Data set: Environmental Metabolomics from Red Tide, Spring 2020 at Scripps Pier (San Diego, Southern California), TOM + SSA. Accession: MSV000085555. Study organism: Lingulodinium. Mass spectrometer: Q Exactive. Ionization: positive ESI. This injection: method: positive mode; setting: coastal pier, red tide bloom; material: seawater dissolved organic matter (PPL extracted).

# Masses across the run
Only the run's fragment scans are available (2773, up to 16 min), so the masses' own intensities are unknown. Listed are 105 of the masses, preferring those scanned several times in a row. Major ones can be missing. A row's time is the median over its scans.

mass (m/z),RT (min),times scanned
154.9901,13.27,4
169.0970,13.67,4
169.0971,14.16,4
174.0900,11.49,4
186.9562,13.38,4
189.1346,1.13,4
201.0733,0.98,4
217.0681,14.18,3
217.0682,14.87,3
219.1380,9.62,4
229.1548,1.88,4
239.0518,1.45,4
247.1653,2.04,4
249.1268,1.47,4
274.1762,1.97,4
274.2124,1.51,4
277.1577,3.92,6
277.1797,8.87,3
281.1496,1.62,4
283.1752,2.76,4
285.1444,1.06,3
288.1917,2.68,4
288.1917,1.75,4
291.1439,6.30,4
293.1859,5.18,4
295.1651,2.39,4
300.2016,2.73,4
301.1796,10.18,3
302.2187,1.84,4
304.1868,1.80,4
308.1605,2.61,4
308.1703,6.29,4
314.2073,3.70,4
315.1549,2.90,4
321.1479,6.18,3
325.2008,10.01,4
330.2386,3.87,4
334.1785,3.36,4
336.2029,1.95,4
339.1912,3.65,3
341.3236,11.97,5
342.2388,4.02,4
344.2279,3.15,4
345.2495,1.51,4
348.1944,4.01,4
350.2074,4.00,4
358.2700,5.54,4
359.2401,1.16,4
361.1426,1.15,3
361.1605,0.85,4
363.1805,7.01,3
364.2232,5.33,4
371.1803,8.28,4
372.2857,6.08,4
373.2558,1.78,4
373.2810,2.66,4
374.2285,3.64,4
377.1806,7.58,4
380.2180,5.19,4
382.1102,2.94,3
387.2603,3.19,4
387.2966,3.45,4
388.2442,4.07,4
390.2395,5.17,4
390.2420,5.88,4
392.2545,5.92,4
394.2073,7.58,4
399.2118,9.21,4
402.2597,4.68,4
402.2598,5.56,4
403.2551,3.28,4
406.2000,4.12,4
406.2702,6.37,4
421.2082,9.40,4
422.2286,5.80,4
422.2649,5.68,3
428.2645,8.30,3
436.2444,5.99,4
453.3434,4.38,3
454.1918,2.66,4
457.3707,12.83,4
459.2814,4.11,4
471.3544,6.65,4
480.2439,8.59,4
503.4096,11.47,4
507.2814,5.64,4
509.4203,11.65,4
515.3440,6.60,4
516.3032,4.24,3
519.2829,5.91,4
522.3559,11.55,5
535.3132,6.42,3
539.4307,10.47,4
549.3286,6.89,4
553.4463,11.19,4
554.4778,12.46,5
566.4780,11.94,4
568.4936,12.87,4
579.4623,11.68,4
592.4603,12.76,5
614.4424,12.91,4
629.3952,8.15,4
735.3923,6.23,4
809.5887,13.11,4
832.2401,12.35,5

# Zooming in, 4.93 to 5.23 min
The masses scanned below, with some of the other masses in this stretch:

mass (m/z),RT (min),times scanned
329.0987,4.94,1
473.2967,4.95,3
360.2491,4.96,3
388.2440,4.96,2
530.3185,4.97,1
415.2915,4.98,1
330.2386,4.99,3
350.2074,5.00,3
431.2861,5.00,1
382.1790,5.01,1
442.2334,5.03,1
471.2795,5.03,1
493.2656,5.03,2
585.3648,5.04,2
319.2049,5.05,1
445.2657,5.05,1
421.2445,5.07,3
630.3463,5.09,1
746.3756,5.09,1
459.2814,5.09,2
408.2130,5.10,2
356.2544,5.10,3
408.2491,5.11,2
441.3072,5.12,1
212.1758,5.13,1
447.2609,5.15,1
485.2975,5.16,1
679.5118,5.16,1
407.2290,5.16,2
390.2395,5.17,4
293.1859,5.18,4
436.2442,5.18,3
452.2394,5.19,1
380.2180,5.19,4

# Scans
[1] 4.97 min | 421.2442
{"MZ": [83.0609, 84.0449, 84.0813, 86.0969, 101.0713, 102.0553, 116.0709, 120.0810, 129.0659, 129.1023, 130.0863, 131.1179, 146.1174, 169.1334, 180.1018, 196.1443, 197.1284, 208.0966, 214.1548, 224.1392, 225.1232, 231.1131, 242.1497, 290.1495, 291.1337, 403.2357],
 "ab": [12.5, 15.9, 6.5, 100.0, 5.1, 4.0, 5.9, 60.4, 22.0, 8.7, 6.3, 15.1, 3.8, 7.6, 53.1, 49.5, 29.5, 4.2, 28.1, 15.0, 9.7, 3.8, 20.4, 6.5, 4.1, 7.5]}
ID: C21H33N4O5+; most likely C21H32N4O5 as [M+H]+. No structure assigned. Estimated probability 1.00. Class: Polypeptides.
Assigned peaks: 83.0609 = C4H7N2+ | 84.0449 = C4H6NO+ | 84.0813 = C5H10N+ | 86.0969 = C5H12N+ | 101.0713 = C4H9N2O+ | 102.0553 = C4H8NO2+ | 116.0709 = C5H10NO2+ | 129.0659 = C5H9N2O2+ | 129.1023 = C6H13N2O+ | 130.0863 = C6H12NO2+ | 131.1179 = C6H15N2O+ | 169.1334 = C9H17N2O+ | 180.1018 = C10H14NO2+ | 196.1443 = C10H18N3O+ | 197.1284 = C10H17N2O2+ | 208.0966 = C11H14NO3+ | 214.1548 = C10H20N3O2+ | 224.1392 = C11H18N3O2+ (loss of C10H15NO3) | 225.1232 = C11H17N2O3+ (loss of C10H16N2O2) | 242.1497 = C11H20N3O3+ (loss of C10H13NO2) | 290.1495 = C15H20N3O3+ (loss of C6H13NO2) | 291.1337 = C15H19N2O4+ (loss of C6H14N2O) | 403.2357 = C21H31N4O4+ (loss of H2O)
Chance of each structure for C21H32N4O5 [M+H]+: COC(=O)C(Cc1ccccc1)NC(=O)C(CC(C)C)NC(=O)C(N)CCC(N)=O (in silico): 0.17 | something else: 0.83

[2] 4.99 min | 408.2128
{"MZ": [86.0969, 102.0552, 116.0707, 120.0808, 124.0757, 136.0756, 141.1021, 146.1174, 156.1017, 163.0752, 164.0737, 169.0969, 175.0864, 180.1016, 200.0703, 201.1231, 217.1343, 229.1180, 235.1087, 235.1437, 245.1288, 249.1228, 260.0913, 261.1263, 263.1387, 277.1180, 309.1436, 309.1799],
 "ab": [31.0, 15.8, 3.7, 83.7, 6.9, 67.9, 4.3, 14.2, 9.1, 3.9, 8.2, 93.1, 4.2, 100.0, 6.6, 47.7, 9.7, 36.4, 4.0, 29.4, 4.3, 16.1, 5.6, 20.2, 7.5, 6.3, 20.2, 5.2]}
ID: C20H30N3O6+; most likely C20H29N3O6 as [M+H]+. No structure assigned. Estimated probability 1.00.
Assigned peaks: 86.0969 = C5H12N+ | 102.0552 = C4H8NO2+ | 124.0757 = C7H10NO+ | 136.0756 = C8H10NO+ | 141.1021 = C7H13N2O+ | 146.1174 = C7H16NO2+ | 156.1017 = C8H14NO2+ | 169.0969 = C8H13N2O2+ | 175.0864 = C10H11N2O+ | 180.1016 = C10H14NO2+ | 200.0703 = C12H10NO2+ | 201.1231 = C9H17N2O3+ | 217.1343 = C13H17N2O+ (loss of C7H13NO5) | 229.1180 = C10H17N2O4+ (loss of C10H13NO2) | 235.1437 = C13H19N2O2+ (loss of C7H11NO4) | 245.1288 = C14H17N2O2+ (loss of C6H13NO4) | 249.1228 = C13H17N2O3+ (loss of C7H13NO3) | 260.0913 = C14H14NO4+ (loss of C6H16N2O2) | 261.1263 = C17H15N3+• | 263.1387 = C14H19N2O3+ (loss of C6H11NO3) | 277.1180 = C14H17N2O4+ (loss of C6H13NO2)

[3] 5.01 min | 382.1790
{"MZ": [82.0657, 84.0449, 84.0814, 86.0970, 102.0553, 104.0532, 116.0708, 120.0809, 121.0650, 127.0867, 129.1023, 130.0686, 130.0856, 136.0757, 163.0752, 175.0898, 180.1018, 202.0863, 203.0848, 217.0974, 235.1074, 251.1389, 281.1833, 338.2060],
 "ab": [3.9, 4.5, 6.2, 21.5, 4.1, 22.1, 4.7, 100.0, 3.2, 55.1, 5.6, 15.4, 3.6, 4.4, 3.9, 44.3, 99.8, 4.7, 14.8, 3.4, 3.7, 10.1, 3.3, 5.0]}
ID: C18H28N3O4S+; most likely C18H27N3O4S as [M+H]+. No structure assigned. Estimated probability 1.00. Class: Polypeptides.
Assigned peaks: 84.0449 = C4H6NO+ | 84.0814 = C5H10N+ | 86.0970 = C5H12N+ | 102.0553 = C4H8NO2+ | 104.0532 = C4H10NS+ | 116.0708 = C5H10NO2+ | 127.0867 = C6H11N2O+ | 129.1023 = C6H13N2O+ | 130.0686 = C6H12NS+ | 136.0757 = C8H10NO+ | 175.0898 = C7H15N2OS+ | 180.1018 = C10H14NO2+ | 202.0863 = C12H12NO2+ (loss of C6H16N2O2S) | 203.0848 = C8H15N2O2S+ (loss of C10H13NO2) | 251.1389 = C13H19N2O3+ (loss of C5H9NOS)
Chance of each structure for C18H27N3O4S [M+H]+: COC(=O)C(Cc1ccccc1)NC(=O)C(CCSC)NC(=O)C(C)N (in silico): 0.12 | something else: 0.88

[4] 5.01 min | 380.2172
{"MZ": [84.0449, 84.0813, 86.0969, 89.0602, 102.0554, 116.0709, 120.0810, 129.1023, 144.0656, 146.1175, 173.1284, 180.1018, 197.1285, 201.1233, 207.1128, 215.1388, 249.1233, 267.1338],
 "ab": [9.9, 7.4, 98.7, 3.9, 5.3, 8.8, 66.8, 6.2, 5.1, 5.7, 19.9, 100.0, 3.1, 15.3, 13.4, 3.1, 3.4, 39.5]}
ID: C19H30N3O5+; most likely C19H29N3O5 as [M+H]+. No structure assigned. Estimated probability 0.95. Class: Polypeptides.
Assigned peaks: 84.0449 = C4H6NO+ | 84.0813 = C5H10N+ | 86.0969 = C5H12N+ | 102.0554 = C4H8NO2+ | 116.0709 = C5H10NO2+ | 129.1023 = C6H13N2O+ | 144.0656 = C6H10NO3+ | 146.1175 = C7H16NO2+ | 173.1284 = C8H17N2O2+ | 180.1018 = C10H14NO2+ | 201.1233 = C9H17N2O3+ (loss of C10H13NO2) | 207.1128 = C11H15N2O2+ (loss of C8H15NO3) | 267.1338 = C13H19N2O4+ (loss of C6H11NO)

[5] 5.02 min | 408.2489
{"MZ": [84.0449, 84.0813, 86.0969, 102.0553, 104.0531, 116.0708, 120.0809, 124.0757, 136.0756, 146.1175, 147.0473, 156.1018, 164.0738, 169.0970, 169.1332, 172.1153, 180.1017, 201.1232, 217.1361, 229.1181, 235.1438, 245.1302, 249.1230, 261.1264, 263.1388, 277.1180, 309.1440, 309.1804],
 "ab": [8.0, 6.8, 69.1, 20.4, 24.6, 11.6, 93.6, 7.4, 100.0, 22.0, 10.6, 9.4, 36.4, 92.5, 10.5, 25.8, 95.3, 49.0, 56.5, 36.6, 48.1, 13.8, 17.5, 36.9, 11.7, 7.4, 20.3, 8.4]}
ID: C21H34N3O5+; most likely C21H33N3O5 as [M+H]+. No structure assigned. Estimated probability 0.96. Class: Polypeptides.
Assigned peaks: 84.0449 = C4H6NO+ | 84.0813 = C5H10N+ | 86.0969 = C5H12N+ | 102.0553 = C4H8NO2+ | 116.0708 = C5H10NO2+ | 124.0757 = C7H10NO+ | 136.0756 = C8H10NO+ | 146.1175 = C7H16NO2+ | 156.1018 = C8H14NO2+ | 169.0970 = C8H13N2O2+ | 169.1332 = C9H17N2O+ | 180.1017 = C10H14NO2+ | 201.1232 = C9H17N2O3+ | 229.1181 = C10H17N2O4+ (loss of C11H17NO) | 235.1438 = C13H19N2O2+ (loss of C8H15NO3) | 249.1230 = C13H17N2O3+ (loss of C8H17NO2) | 263.1388 = C14H19N2O3+ (loss of C7H15NO2) | 277.1180 = C14H17N2O4+ (loss of C7H17NO) | 309.1440 = C15H21N2O5+ (loss of C6H13N) | 309.1804 = C16H25N2O4+ (loss of C5H9NO)
Chance of each structure for C21H33N3O5 [M+H]+: COC(=O)C(CC(C)C)NC(=O)C(NC(=O)C(N)Cc1ccc(O)cc1)C(C)C (in silico): 0.06 | CCC(C)C(NC(=O)C(NC(=O)C(N)Cc1ccc(O)cc1)C(C)C)C(=O)OC (in silico): 0.04 | something else: 0.90

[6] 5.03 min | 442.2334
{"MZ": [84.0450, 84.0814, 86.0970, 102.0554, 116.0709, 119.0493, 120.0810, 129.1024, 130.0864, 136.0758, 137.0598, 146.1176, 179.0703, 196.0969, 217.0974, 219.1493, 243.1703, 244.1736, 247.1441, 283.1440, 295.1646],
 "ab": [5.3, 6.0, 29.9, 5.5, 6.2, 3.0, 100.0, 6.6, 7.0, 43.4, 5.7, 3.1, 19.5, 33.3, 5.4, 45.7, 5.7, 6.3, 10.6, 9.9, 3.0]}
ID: C24H32N3O5+; most likely C24H31N3O5 as [M+H]+. No structure assigned. Estimated probability 1.00.
Assigned peaks: 84.0450 = C4H6NO+ | 84.0814 = C5H10N+ | 86.0970 = C5H12N+ | 102.0554 = C4H8NO2+ | 116.0709 = C5H10NO2+ | 129.1024 = C6H13N2O+ | 130.0864 = C6H12NO2+ | 136.0758 = C8H10NO+ | 137.0598 = C8H9O2+ | 179.0703 = C10H11O3+ | 196.0969 = C10H14NO3+ | 217.0974 = C12H13N2O2+ | 219.1493 = C13H19N2O+ | 243.1703 = C12H23N2O3+ (loss of C12H9NO2) | 247.1441 = C14H19N2O2+ (loss of C10H13NO3) | 283.1440 = C17H19N2O2+ (loss of C7H13NO3)

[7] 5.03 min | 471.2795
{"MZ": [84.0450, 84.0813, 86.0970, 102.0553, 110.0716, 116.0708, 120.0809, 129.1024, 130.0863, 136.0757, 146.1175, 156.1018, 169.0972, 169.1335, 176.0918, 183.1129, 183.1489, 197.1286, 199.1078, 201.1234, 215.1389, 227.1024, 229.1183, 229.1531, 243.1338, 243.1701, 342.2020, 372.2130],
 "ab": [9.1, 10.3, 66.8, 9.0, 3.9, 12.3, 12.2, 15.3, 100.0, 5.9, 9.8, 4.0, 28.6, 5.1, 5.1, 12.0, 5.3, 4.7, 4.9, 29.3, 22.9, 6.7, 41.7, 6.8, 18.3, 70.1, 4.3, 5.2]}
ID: C22H39N4O7+; most likely C22H38N4O7 as [M+H]+. No structure assigned. Estimated probability 0.93.
Assigned peaks: 84.0450 = C4H6NO+ | 84.0813 = C5H10N+ | 86.0970 = C5H12N+ | 102.0553 = C4H8NO2+ | 116.0708 = C5H10NO2+ | 129.1024 = C6H13N2O+ | 130.0863 = C6H12NO2+ | 136.0757 = C8H10NO+ | 146.1175 = C7H16NO2+ | 169.0972 = C8H13N2O2+ | 169.1335 = C9H17N2O+ | 176.0918 = C7H14NO4+ | 183.1129 = C9H15N2O2+ | 183.1489 = C10H19N2O+ | 197.1286 = C10H17N2O2+ | 199.1078 = C9H15N2O3+ | 201.1234 = C9H17N2O3+ | 215.1389 = C10H19N2O3+ | 227.1024 = C10H15N2O4+ | 229.1183 = C10H17N2O4+ | 243.1338 = C11H19N2O4+ | 243.1701 = C12H23N2O3+ | 342.2020 = C16H28N3O5+ (loss of C6H11NO2) | 372.2130 = C17H30N3O6+ (loss of C5H9NO)

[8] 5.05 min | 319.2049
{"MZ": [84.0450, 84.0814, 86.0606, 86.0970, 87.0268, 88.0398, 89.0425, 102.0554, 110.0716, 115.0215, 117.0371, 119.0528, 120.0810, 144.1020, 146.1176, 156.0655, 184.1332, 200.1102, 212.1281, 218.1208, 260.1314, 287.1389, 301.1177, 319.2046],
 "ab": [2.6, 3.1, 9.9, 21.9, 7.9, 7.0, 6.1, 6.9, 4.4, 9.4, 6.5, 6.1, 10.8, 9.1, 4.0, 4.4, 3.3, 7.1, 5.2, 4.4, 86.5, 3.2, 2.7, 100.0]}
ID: Ion formula probably C15H31N2O3S+. Estimated probability 0.77.
Assigned peaks: 86.0606 = C4H8NO+ | 86.0970 = C5H12N+ | 87.0268 = C4H7S+ | 88.0398 = C3H6NO2+ | 89.0425 = C4H9S+ | 102.0554 = C4H8NO2+ | 115.0215 = C5H7OS+ | 117.0371 = C5H9OS+ | 119.0528 = C5H11OS+ | 144.1020 = C7H14NO2+ (loss of C8H17NOS) | 146.1176 = C7H16NO2+ (loss of C8H15NOS) | 156.0655 = C7H10NO3+ | 200.1102 = C10H18NOS+ (loss of C5H13NO2) | 212.1281 = C11H18NO3+ | 218.1208 = C10H20NO2S+ (loss of C5H11NO) | 260.1314 = C12H22NO3S+ (loss of C3H9N) | 319.2046 = precursor

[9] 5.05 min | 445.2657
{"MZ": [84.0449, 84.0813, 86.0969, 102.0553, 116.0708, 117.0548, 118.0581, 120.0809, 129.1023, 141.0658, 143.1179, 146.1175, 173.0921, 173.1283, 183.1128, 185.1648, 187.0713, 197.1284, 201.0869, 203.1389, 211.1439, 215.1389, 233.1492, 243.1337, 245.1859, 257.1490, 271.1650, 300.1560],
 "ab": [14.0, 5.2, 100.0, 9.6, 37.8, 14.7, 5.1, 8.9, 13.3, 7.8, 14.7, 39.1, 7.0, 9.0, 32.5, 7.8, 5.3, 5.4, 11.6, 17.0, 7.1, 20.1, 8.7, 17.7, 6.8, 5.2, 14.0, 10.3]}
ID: C20H37N4O7+; most likely C20H36N4O7 as [M+H]+. No structure assigned. Estimated probability 0.84.
Assigned peaks: 84.0449 = C4H6NO+ | 84.0813 = C5H10N+ | 86.0969 = C5H12N+ | 102.0553 = C4H8NO2+ | 116.0708 = C5H10NO2+ | 117.0548 = C5H9O3+ | 129.1023 = C6H13N2O+ | 141.0658 = C6H9N2O2+ | 143.1179 = C7H15N2O+ | 146.1175 = C7H16NO2+ | 173.0921 = C7H13N2O3+ | 173.1283 = C8H17N2O2+ | 183.1128 = C9H15N2O2+ | 185.1648 = C10H21N2O+ | 187.0713 = C7H11N2O4+ | 197.1284 = C10H17N2O2+ | 201.0869 = C8H13N2O4+ | 203.1389 = C9H19N2O3+ | 211.1439 = C11H19N2O2+ | 215.1389 = C10H19N2O3+ | 233.1492 = C10H21N2O4+ | 243.1337 = C11H19N2O4+ | 245.1859 = C12H25N2O3+ | 257.1490 = C12H21N2O4+ (loss of C8H16N2O3) | 271.1650 = C13H23N2O4+ (loss of C7H14N2O3) | 300.1560 = C13H22N3O5+ (loss of C7H15NO2)

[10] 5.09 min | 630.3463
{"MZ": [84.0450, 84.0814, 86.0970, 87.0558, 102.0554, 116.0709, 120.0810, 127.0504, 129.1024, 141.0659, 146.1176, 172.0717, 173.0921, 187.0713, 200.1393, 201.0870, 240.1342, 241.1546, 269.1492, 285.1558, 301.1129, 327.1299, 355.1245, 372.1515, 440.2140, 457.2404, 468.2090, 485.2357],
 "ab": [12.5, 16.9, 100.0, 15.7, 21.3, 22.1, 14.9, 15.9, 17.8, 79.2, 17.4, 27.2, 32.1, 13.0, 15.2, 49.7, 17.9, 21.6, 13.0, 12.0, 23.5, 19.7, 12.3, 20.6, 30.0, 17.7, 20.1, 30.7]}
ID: C27H48N7O10+; most likely C27H47N7O10 as [M+H]+. No structure assigned. Estimated probability 0.94.
Assigned peaks: 84.0450 = C4H6NO+ | 84.0814 = C5H10N+ | 86.0970 = C5H12N+ | 87.0558 = C3H7N2O+ | 102.0554 = C4H8NO2+ | 116.0709 = C5H10NO2+ | 127.0504 = C5H7N2O2+ | 129.1024 = C6H13N2O+ | 141.0659 = C6H9N2O2+ | 146.1176 = C7H16NO2+ | 172.0717 = C6H10N3O3+ | 173.0921 = C7H13N2O3+ | 187.0713 = C7H11N2O4+ | 200.1393 = C9H18N3O2+ | 201.0870 = C8H13N2O4+ | 240.1342 = C11H18N3O3+ | 241.1546 = C12H21N2O3+ | 269.1492 = C13H21N2O4+ | 301.1129 = C10H21O10+ | 355.1245 = C14H19N4O7+ | 372.1515 = C14H22N5O7+ | 440.2140 = C19H30N5O7+ (loss of C8H18N2O3) | 457.2404 = C19H33N6O7+ (loss of C8H15NO3) | 468.2090 = C20H30N5O8+ (loss of C7H18N2O2) | 485.2357 = C20H33N6O8+ (loss of C7H15NO2)

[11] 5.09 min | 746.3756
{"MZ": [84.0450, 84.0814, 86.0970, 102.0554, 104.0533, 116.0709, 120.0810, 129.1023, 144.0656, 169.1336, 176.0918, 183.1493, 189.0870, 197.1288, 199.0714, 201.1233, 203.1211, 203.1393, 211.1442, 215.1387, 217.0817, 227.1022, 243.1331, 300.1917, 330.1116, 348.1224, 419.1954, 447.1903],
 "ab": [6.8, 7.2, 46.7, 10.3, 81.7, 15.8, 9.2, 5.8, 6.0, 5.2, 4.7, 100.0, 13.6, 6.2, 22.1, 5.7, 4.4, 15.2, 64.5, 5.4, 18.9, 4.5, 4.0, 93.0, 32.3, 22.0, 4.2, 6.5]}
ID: Low-mass fragments fit 169.1336 C9H17N2O+, 144.0656 C6H10NO3+, 129.1023 C6H13N2O+, 116.0709 C5H10NO2+, 102.0554 C4H8NO2+, 86.0970 C5H12N+, 84.0814 C5H10N+, 84.0450 C4H6NO+.

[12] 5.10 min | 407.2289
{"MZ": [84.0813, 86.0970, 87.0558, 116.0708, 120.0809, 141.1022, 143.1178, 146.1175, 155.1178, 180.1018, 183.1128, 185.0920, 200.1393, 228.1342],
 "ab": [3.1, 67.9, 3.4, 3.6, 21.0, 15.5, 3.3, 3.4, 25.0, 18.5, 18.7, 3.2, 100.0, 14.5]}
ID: C20H31N4O5+; most likely C20H30N4O5 as [M+H]+. No structure assigned. Estimated probability 1.00. Class: Polypeptides.
Assigned peaks: 86.0970 = C5H12N+ | 141.1022 = C7H13N2O+ | 155.1178 = C8H15N2O+ | 180.1018 = C10H14NO2+ | 183.1128 = C9H15N2O2+ | 200.1393 = C9H18N3O2+ | 228.1342 = C10H18N3O3+ (loss of C10H13NO2)

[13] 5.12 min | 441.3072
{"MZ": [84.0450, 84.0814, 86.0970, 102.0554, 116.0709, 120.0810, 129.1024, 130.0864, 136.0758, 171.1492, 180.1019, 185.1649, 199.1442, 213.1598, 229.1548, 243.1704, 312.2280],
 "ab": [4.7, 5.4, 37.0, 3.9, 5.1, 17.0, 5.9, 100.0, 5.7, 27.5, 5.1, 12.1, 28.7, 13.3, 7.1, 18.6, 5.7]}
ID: C22H41N4O5+; most likely C22H40N4O5 as [M+H]+. No structure assigned. Estimated probability 0.96.
Assigned peaks: 84.0450 = C4H6NO+ | 84.0814 = C5H10N+ | 86.0970 = C5H12N+ | 116.0709 = C5H10NO2+ | 129.1024 = C6H13N2O+ | 130.0864 = C6H12NO2+ | 136.0758 = C8H10NO+ | 171.1492 = C9H19N2O+ | 180.1019 = C10H14NO2+ | 185.1649 = C10H21N2O+ | 199.1442 = C10H19N2O2+ | 213.1598 = C11H21N2O2+ | 229.1548 = C11H21N2O3+ | 243.1704 = C12H23N2O3+ (loss of C10H18N2O2) | 312.2280 = C16H30N3O3+ (loss of C6H11NO2)

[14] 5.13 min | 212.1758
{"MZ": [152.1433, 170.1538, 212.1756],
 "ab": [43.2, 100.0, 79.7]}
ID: C11H22N3O+; most likely C11H21N3O as [M+H]+. No structure assigned. Estimated probability 0.82.
Assigned peaks: 152.1433 = C10H18N+ (loss of CH4N2O) | 170.1538 = C10H20NO+ (loss of CH2N2) | 212.1756 = precursor

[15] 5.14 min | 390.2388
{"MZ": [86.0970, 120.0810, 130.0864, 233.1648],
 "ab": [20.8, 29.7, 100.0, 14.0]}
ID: Appears at about the same time as scan 5, and together they fit one molecule, C21H33N3O5, as [M+H]+ there and [M+H-H2O]+ here. So this ion is probably C21H32N3O4+.
Assigned peaks: 86.0970 = C5H12N+ | 130.0864 = C6H12NO2+ | 233.1648 = C14H21N2O+ (loss of C7H11NO3)

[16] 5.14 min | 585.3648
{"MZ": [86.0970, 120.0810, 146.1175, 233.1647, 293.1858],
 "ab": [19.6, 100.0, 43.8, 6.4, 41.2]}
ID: The ion is C32H49N4O6+. Estimated probability 0.98. Class: Carboxylic acids and derivatives.
Assigned peaks: 86.0970 = C5H12N+ | 146.1175 = C7H16NO2+ | 233.1647 = C14H21N2O+ | 293.1858 = C16H25N2O3+

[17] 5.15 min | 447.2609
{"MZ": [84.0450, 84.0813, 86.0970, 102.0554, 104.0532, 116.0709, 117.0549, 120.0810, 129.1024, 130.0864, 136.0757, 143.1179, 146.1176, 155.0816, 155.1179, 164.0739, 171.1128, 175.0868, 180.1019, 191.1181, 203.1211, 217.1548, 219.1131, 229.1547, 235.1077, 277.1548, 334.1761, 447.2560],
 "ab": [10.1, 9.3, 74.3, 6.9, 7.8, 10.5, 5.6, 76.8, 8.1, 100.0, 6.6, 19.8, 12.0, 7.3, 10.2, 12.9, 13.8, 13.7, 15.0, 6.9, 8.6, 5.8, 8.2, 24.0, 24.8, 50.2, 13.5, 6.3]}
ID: Low-mass fragments fit 171.1128 C8H15N2O2+, 155.1179 C8H15N2O+, 155.0816 C7H11N2O2+, 146.1176 C7H16NO2+, 143.1179 C7H15N2O+, 136.0757 C8H10NO+, 130.0864 C6H12NO2+, 129.1024 C6H13N2O+, 117.0549 C5H9O3+, 116.0709 C5H10NO2+, 102.0554 C4H8NO2+, 86.0970 C5H12N+, 84.0813 C5H10N+, 84.0450 C4H6NO+.

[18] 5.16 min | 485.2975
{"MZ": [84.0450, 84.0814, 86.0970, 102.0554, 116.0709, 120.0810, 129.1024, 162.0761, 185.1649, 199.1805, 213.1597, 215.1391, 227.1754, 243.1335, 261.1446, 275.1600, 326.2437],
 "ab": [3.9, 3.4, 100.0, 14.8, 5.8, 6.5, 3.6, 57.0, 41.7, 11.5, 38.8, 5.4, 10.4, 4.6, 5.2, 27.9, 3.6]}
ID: Ion formula probably C23H41N4O7+. This ion alone may not settle the call. Estimated probability 0.55.
Assigned peaks: 86.0970 = C5H12N+ | 102.0554 = C4H8NO2+ | 116.0709 = C5H10NO2+ | 162.0761 = C6H12NO4+ | 185.1649 = C10H21N2O+ | 199.1805 = C11H23N2O+ | 213.1597 = C11H21N2O2+ | 215.1391 = C10H19N2O3+ | 227.1754 = C12H23N2O2+ | 243.1335 = C11H19N2O4+ | 261.1446 = C11H21N2O5+ | 275.1600 = C12H23N2O5+

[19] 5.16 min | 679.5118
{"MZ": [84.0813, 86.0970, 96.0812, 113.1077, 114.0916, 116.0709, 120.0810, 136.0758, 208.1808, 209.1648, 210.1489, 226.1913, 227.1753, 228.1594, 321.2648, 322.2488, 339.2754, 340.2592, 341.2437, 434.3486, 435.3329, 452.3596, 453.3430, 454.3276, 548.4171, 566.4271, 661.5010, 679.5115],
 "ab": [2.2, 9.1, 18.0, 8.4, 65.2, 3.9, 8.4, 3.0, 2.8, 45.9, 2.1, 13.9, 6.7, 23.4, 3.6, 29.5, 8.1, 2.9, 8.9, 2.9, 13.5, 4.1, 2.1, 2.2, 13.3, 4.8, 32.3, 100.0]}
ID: Ion formula probably C36H67N6O6+. Estimated probability 0.68.
Assigned peaks: 86.0970 = C5H12N+ | 96.0812 = C6H10N+ | 113.1077 = C6H13N2+ | 114.0916 = C6H12NO+ | 116.0709 = C5H10NO2+ | 136.0758 = C8H10NO+ | 208.1808 = C12H22N3+ | 209.1648 = C12H21N2O+ | 226.1913 = C12H24N3O+ | 227.1753 = C12H23N2O2+ | 228.1594 = C12H22NO3+ | 322.2488 = C18H32N3O2+ | 339.2754 = C18H35N4O2+ | 340.2592 = C18H34N3O3+ | 341.2437 = C18H33N2O4+ | 435.3329 = C24H43N4O3+ | 452.3596 = C24H46N5O3+ | 548.4171 = C30H54N5O4+ (loss of C6H13NO2) | 566.4271 = C30H56N5O5+ (loss of C6H11NO) | 661.5010 = C36H65N6O5+ (loss of H2O) | 679.5115 = precursor

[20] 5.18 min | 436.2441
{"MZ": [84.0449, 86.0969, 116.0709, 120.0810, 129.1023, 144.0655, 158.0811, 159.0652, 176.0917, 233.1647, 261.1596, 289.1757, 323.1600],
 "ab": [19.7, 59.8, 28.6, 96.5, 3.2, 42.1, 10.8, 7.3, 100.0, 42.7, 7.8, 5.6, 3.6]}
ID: C22H34N3O6+; most likely C22H33N3O6 as [M+H]+. No structure assigned. Estimated probability 0.99. Class: Polypeptides.
Assigned peaks: 84.0449 = C4H6NO+ | 86.0969 = C5H12N+ | 116.0709 = C5H10NO2+ | 144.0655 = C6H10NO3+ | 158.0811 = C7H12NO3+ | 159.0652 = C7H11O4+ | 176.0917 = C7H14NO4+ | 233.1647 = C14H21N2O+ | 261.1596 = C15H21N2O2+ (loss of C7H13NO4) | 289.1757 = C13H25N2O5+ (loss of C9H9NO)

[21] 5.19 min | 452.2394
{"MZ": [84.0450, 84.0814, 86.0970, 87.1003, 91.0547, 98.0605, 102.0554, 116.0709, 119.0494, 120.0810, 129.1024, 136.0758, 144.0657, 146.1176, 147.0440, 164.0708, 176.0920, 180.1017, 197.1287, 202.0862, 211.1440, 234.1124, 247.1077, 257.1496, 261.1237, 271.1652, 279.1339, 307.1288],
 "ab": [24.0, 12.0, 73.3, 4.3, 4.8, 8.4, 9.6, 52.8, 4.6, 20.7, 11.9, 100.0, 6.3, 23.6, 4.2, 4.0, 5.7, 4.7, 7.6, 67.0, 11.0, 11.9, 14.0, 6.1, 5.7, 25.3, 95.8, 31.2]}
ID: C22H34N3O7+; most likely C22H33N3O7 as [M+H]+. No structure assigned. Estimated probability 0.81.
Assigned peaks: 84.0450 = C4H6NO+ | 84.0814 = C5H10N+ | 86.0970 = C5H12N+ | 91.0547 = C7H7+ | 98.0605 = C5H8NO+ | 102.0554 = C4H8NO2+ | 116.0709 = C5H10NO2+ | 119.0494 = C8H7O+ | 129.1024 = C6H13N2O+ | 136.0758 = C8H10NO+ | 144.0657 = C6H10NO3+ | 146.1176 = C7H16NO2+ | 147.0440 = C9H7O2+ | 176.0920 = C7H14NO4+ | 180.1017 = C10H14NO2+ | 197.1287 = C10H17N2O2+ | 202.0862 = C12H12NO2+ | 211.1440 = C11H19N2O2+ | 234.1124 = C13H16NO3+ | 247.1077 = C13H15N2O3+ | 257.1496 = C12H21N2O4+ (loss of C10H13NO3) | 261.1237 = C14H17N2O3+ (loss of C8H17NO4) | 271.1652 = C13H23N2O4+ (loss of C9H11NO3) | 279.1339 = C14H19N2O4+ (loss of C8H15NO3) | 307.1288 = C15H19N2O5+ (loss of C7H15NO2)

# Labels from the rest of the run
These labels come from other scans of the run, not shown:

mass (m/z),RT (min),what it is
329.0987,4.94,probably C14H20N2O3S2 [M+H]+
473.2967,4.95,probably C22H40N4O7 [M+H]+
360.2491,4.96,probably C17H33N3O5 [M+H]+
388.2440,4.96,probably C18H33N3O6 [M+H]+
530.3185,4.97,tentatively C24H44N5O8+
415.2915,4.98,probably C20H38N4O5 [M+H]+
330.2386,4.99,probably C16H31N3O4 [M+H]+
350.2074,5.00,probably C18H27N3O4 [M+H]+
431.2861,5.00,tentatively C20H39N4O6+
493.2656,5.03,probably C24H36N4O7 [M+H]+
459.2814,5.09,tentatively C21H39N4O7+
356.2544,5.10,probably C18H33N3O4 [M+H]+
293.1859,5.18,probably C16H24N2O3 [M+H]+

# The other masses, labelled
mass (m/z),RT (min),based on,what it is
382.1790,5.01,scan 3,probably C18H27N3O4S [M+H]+
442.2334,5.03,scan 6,probably C24H31N3O5 [M+H]+
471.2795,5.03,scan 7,probably C22H38N4O7 [M+H]+
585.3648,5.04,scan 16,C32H49N4O6+
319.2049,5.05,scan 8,tentatively C15H31N2O3S+
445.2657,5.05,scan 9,probably C20H36N4O7 [M+H]+
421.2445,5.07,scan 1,probably C21H32N4O5 [M+H]+
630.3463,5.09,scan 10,probably C27H47N7O10 [M+H]+
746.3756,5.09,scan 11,not assigned
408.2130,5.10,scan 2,probably C20H29N3O6 [M+H]+
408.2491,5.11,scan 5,probably C21H33N3O5 [M+H]+
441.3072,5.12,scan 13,probably C22H40N4O5 [M+H]+
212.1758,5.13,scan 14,probably C11H21N3O [M+H]+
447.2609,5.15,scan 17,not assigned
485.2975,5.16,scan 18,tentatively C23H41N4O7+
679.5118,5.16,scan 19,tentatively C36H67N6O6+
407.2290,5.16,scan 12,probably C20H30N4O5 [M+H]+
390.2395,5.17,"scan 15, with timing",probably [M+H-H2O]+ of the molecule that gives 408.2491 (C21H33N3O5)
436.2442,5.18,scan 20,probably C22H33N3O6 [M+H]+
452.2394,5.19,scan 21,probably C22H33N3O7 [M+H]+
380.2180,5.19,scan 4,probably C19H29N3O5 [M+H]+

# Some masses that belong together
- At 5.11 min, 2 masses probably come from one molecule, C21H33N3O5: 408.2491 [M+H]+ and 390.2395 [M+H-H2O]+.